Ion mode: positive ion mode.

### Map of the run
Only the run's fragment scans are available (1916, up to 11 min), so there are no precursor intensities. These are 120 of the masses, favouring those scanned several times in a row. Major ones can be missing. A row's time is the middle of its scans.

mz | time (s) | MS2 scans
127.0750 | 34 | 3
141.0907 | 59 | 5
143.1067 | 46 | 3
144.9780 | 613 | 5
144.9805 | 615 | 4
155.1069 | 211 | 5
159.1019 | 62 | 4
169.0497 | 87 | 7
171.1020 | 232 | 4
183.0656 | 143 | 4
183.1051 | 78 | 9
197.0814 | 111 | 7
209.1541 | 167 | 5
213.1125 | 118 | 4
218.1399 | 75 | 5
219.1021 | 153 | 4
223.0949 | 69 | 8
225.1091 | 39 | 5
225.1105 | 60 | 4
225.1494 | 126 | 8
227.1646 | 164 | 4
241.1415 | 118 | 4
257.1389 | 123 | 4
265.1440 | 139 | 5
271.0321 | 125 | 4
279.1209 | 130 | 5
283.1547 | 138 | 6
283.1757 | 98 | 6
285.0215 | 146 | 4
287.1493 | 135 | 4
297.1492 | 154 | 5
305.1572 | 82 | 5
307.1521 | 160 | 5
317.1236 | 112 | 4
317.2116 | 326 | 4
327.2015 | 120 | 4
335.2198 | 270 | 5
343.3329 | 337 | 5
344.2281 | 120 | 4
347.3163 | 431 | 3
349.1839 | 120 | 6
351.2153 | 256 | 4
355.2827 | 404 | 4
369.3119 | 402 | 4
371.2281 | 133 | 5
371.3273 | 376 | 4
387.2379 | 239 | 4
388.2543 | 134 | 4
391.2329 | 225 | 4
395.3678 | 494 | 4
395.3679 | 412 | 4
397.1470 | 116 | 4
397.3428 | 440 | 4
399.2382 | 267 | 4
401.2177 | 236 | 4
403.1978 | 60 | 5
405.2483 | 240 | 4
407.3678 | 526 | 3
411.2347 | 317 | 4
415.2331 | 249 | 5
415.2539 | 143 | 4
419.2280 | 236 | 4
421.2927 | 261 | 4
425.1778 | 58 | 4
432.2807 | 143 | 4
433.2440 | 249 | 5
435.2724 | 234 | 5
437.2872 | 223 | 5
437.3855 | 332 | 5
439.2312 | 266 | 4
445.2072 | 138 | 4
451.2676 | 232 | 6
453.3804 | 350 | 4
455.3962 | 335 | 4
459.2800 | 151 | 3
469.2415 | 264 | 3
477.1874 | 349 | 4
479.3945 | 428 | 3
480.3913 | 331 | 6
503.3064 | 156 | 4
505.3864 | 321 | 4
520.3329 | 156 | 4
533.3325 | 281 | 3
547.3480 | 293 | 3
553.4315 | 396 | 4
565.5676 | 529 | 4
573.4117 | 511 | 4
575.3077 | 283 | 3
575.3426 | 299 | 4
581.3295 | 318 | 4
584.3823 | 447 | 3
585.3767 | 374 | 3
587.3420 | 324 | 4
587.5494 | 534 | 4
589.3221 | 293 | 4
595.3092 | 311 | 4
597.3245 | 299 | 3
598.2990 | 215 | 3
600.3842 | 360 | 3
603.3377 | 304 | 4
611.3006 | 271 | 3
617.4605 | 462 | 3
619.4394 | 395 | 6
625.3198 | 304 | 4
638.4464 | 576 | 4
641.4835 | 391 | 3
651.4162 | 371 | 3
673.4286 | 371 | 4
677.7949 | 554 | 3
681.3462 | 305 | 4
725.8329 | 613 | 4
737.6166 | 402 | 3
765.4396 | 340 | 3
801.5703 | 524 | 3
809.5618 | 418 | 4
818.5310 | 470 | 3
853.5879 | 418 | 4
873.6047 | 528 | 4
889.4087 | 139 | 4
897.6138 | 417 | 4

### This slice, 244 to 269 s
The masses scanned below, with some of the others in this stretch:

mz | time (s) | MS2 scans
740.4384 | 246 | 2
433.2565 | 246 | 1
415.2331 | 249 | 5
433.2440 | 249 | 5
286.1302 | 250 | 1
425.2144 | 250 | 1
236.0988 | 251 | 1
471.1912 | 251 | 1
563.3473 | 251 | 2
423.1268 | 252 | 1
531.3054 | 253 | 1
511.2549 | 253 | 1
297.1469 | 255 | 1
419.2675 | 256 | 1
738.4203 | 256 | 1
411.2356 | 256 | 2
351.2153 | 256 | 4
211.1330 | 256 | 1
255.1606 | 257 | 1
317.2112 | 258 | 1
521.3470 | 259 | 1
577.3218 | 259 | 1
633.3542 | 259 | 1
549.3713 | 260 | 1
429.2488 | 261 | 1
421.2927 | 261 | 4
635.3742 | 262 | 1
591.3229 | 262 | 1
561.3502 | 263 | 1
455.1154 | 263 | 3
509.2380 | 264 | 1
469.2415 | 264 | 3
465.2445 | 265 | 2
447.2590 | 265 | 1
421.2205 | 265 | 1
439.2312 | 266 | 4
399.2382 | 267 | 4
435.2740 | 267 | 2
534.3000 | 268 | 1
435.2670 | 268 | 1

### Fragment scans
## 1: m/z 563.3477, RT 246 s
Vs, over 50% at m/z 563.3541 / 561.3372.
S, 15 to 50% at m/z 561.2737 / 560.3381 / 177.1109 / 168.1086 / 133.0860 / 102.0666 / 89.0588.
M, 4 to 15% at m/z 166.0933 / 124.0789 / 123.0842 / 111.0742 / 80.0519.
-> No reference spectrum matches. No confident formula. Fragments with one fitting formula: 133.0860 C6H13O3+, 89.0588 C4H9O2+. Possible markers: 133.0860 (polyethylene glycol unit), 89.0588 (polyethylene glycol unit).

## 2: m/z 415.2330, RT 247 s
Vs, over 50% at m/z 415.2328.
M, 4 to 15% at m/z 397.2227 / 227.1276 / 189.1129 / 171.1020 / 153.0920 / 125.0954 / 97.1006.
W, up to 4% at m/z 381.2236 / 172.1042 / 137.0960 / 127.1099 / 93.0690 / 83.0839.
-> Ion formula probably C21H35O8+. (p = 0.51).
Peaks:
- 93.0690 C7H9+
- 97.1006 C7H13+
- 125.0954 C8H13O+
- 137.0960 C9H13O+
- 171.1020 C9H15O3+
- 227.1276 C12H19O4+
- 397.2227 C21H33O7+ (loss of H2O)
- 415.2328 precursor

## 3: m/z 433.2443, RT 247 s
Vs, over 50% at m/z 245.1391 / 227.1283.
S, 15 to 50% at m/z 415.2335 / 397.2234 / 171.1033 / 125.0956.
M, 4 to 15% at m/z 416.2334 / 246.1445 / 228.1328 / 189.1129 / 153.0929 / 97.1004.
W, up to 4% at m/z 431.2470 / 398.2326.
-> Ion formula probably C21H37O9+. This scan alone may not settle the call.

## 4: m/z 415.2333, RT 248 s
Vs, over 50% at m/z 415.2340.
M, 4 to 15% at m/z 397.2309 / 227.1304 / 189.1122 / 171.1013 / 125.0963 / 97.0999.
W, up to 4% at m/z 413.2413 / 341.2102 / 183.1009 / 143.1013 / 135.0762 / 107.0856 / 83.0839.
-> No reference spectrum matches. No confident formula. Fragments with one fitting formula: 171.1013 C9H15O3+, 125.0963 C8H13O+, 107.0856 C8H11+.

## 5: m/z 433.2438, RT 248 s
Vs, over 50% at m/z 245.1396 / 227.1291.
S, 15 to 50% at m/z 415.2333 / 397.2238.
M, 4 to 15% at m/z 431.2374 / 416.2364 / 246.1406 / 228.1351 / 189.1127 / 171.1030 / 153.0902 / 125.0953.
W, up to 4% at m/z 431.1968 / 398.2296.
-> Ion formula probably C21H37O9+. This scan alone may not settle the call.

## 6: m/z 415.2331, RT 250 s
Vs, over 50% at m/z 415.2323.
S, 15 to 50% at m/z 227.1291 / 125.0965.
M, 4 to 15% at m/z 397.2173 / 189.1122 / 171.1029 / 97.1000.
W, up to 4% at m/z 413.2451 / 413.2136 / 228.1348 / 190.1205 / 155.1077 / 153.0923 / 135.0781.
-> Ion formula probably C21H35O8+. Another ion of the same compound would help confirm this.

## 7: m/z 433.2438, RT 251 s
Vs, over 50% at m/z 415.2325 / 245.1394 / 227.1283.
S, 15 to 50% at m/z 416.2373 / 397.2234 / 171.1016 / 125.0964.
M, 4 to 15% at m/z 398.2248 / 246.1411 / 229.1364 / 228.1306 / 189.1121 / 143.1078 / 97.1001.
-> Ion formula probably C21H37O9+. This scan alone may not settle the call. (p = 0.74).
Peaks:
- 97.1001 C7H13+
- 125.0964 C8H13O+
- 171.1016 C9H15O3+
- 189.1121 C9H17O4+
- 227.1283 C12H19O4+
- 415.2325 C21H35O8+ (loss of H2O)

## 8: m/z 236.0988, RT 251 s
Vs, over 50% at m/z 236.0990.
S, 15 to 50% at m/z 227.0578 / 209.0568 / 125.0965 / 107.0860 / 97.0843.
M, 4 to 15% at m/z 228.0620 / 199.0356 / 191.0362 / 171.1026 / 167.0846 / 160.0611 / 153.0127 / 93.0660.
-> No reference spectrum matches. No confident formula.

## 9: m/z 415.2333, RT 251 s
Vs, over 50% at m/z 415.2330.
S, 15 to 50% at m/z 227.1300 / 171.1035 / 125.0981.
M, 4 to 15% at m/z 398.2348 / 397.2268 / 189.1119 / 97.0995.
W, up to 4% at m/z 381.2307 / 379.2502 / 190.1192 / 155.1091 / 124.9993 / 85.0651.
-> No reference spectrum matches. No confident formula. Fragments with one fitting formula: 85.0651 C5H9O+.

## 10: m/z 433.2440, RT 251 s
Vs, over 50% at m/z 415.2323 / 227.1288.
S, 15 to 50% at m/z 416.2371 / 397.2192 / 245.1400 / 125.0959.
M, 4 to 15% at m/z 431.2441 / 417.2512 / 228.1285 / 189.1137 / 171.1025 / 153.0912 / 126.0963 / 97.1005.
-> Ion formula probably C21H37O9+. This scan alone may not settle the call.

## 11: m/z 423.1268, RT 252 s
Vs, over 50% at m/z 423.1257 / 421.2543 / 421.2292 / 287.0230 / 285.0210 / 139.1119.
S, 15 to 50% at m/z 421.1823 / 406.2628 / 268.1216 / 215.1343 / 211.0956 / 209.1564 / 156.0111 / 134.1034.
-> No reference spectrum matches. No confident formula. Fragments with one fitting formula: 139.1119 C9H15O+.

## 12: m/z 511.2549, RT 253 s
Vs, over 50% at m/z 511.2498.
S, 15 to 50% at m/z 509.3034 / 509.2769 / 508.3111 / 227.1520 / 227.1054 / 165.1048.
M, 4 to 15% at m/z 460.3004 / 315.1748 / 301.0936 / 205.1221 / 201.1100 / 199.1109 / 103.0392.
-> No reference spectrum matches. No confident formula. Fragments with one fitting formula: 103.0392 C4H7O3+.

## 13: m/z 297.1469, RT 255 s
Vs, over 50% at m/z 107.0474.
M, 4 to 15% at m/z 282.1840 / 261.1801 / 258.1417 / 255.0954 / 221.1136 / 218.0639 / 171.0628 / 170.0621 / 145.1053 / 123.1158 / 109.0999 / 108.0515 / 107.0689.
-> Composition C19H21O3+; not identified further. This scan alone may not settle the call. Much of the strong signal is not assigned to this ion.

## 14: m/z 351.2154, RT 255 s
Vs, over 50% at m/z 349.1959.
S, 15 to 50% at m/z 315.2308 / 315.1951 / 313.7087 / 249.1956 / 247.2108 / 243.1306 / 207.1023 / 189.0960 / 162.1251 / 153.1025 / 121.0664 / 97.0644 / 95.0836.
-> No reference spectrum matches. No confident formula. Fragments with one fitting formula: 153.1025 C8H13N2O+.

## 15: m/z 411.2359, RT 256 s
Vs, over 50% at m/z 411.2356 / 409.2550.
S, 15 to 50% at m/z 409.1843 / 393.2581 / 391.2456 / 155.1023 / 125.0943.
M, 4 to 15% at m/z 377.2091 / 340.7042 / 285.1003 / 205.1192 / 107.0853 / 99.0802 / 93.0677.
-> Ion formula probably C22H35O7+. This scan alone may not settle the call. Much of the strong signal is not assigned to this ion.

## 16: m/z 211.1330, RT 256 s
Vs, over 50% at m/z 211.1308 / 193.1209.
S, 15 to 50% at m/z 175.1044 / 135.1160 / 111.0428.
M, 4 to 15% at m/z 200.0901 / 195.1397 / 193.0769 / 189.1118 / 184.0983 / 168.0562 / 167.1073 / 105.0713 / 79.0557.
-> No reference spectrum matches. No confident formula. Fragments with one fitting formula: 135.1160 C10H15+.

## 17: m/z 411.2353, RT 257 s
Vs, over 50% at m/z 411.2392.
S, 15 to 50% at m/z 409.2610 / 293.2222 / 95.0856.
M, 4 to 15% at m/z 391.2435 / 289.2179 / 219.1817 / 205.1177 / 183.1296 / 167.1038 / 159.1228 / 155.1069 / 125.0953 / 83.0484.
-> Ion formula probably C22H35O7+. This scan alone may not settle the call.

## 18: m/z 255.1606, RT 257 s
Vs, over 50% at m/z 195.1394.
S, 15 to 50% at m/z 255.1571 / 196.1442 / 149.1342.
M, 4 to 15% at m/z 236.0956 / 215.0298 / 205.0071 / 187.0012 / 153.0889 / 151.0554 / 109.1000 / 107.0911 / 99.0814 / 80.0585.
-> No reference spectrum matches. No confident formula. Precursor loses C2H4O2 to 195.1394.

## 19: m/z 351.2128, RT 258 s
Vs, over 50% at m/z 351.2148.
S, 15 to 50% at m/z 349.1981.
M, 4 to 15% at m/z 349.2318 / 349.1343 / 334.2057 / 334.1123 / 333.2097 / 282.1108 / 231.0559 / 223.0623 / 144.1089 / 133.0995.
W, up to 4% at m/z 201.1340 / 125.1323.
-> Ion formula probably C18H32NaO5+. This scan alone may not settle the call.

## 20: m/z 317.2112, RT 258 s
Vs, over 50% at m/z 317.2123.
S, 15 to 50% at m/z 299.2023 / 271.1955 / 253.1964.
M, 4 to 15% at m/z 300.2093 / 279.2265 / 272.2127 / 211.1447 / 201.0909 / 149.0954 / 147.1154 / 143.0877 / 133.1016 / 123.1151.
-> Likely formula C20H28O3 ([M+H]+, ion C20H29O3+).

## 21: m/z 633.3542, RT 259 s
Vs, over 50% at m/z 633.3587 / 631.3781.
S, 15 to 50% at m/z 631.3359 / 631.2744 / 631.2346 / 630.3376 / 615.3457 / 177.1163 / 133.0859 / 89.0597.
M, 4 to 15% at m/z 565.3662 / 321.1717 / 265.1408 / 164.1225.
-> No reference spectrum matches. No confident formula. Fragments with one fitting formula: 133.0859 C6H13O3+, 89.0597 C4H9O2+. Possible markers: 133.0859 (polyethylene glycol unit), 89.0597 (polyethylene glycol unit).

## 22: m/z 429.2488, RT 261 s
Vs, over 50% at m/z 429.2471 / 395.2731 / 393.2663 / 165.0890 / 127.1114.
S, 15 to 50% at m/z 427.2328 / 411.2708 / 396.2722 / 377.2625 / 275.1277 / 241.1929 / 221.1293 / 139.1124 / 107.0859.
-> Ion formula probably C22H37O8+. This scan alone may not settle the call. Much of the strong signal is not assigned to this ion.

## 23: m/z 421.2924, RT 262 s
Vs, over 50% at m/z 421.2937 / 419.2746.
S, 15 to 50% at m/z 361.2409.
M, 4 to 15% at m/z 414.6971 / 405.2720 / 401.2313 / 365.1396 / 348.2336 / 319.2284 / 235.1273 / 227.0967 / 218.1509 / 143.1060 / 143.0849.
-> Ion formula probably C25H41O5+. This scan alone may not settle the call.

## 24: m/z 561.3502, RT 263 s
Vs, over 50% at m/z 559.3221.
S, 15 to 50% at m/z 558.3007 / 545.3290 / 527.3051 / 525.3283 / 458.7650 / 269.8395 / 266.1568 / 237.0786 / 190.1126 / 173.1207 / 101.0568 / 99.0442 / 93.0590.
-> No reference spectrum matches. No confident formula. Precursor loses 2 H2O to 525.3283. Fragments with one fitting formula: 99.0442 C5H7O2+.

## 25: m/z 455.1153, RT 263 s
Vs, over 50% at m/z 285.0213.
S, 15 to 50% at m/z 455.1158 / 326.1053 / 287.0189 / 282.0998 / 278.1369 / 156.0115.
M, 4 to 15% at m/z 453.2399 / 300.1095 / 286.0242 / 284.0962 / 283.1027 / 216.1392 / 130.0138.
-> Likely formula C19H23ClN4O5S ([M+H]+, ion C19H24ClN4O5S+). (p = 0.79).
Ranked candidates for C19H23ClN4O5S [M+H]+:
- O=C(O)CCCCCCCC(=O)Nc1ccc(S(=O)(=O)Nc2ccc(Cl)nn2)cc1 (in silico) (18%)
- none of these (82%)
Peaks:
- 130.0138 C4H4NO4+
- 156.0115 C6H6NO2S+
- 282.0998 C13H17ClN3O2+
- 300.1095 C13H19ClN3O3+
- 455.1158 precursor

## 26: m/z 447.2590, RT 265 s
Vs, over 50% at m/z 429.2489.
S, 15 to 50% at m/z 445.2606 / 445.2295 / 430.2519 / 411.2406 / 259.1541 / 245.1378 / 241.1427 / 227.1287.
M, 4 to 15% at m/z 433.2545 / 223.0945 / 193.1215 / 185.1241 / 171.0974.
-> Ion formula probably C23H35N4O5+. This scan alone may not settle the call. (p = 0.73).
Ranked candidates for C23H34N4O5 [M+H]+:
- CC(C)(C)c1ccnc(NC2COC3C(NC(=O)CC4(CC(=O)O)CCCC4)COC23)n1 (24%)
- none of these (76%)
Peaks:
- 193.1215 C12H17O2+
- 223.0945 C10H13N3O3+•
- 227.1287 C13H15N4+
- 241.1427 C13H21O4+
- 245.1378 C12H21O5+
- 429.2489 C23H33N4O4+ (loss of H2O)

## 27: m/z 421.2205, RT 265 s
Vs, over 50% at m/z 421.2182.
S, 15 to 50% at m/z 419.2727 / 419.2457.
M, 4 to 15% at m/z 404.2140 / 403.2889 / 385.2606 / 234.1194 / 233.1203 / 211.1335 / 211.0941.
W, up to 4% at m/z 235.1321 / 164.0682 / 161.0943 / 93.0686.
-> Ion formula probably C21H34NaO7+. This scan alone may not settle the call.

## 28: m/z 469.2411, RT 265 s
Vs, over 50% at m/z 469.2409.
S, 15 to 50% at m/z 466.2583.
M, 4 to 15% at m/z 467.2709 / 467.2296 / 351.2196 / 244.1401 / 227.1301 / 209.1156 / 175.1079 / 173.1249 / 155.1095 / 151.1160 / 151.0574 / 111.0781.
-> Ion formula probably C23H34N4NaO5+. Another ion of the same compound would help confirm this.

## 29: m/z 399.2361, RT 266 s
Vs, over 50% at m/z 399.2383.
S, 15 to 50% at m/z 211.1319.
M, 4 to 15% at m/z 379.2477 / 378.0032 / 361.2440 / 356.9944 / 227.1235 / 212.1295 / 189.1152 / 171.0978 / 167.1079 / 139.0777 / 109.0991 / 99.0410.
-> Ion formula probably C21H35O7+. This scan alone may not settle the call.

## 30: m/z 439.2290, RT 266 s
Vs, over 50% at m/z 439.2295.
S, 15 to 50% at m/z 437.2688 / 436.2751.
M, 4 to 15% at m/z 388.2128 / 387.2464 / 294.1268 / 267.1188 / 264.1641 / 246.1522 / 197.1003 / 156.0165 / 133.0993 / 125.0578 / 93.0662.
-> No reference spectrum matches. No confident formula.

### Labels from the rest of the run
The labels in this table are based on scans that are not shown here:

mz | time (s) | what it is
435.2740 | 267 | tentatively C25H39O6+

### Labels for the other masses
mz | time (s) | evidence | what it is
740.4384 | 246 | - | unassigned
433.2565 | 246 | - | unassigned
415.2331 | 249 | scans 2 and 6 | tentatively C21H35O8+
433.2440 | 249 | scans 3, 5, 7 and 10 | tentatively C21H37O9+
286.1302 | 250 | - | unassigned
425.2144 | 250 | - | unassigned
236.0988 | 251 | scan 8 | unassigned
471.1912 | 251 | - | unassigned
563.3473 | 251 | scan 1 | unassigned
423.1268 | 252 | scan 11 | unassigned
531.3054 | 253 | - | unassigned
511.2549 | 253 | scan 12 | unassigned
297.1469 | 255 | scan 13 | probably C19H21O3+ (the spectrum may be mixed)
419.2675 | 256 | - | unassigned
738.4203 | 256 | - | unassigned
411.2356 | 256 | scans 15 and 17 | tentatively C22H35O7+ (the spectrum may be mixed)
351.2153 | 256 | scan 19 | tentatively C18H32NaO5+
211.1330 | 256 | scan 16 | unassigned
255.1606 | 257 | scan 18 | unassigned
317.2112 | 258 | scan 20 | probably C20H28O3 [M+H]+
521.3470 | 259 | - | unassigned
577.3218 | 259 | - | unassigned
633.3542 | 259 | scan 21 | unassigned
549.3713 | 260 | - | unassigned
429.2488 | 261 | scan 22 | tentatively C22H37O8+ (the spectrum may be mixed)
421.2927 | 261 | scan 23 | tentatively C25H41O5+
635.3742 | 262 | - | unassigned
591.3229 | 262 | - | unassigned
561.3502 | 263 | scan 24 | unassigned
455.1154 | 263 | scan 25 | probably C19H23ClN4O5S [M+H]+
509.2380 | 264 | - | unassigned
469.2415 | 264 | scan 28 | tentatively C23H34N4NaO5+
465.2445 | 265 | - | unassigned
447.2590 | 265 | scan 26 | tentatively C23H35N4O5+
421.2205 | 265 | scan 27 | tentatively C21H34NaO7+
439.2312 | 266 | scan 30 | unassigned
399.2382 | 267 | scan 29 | tentatively C21H35O7+
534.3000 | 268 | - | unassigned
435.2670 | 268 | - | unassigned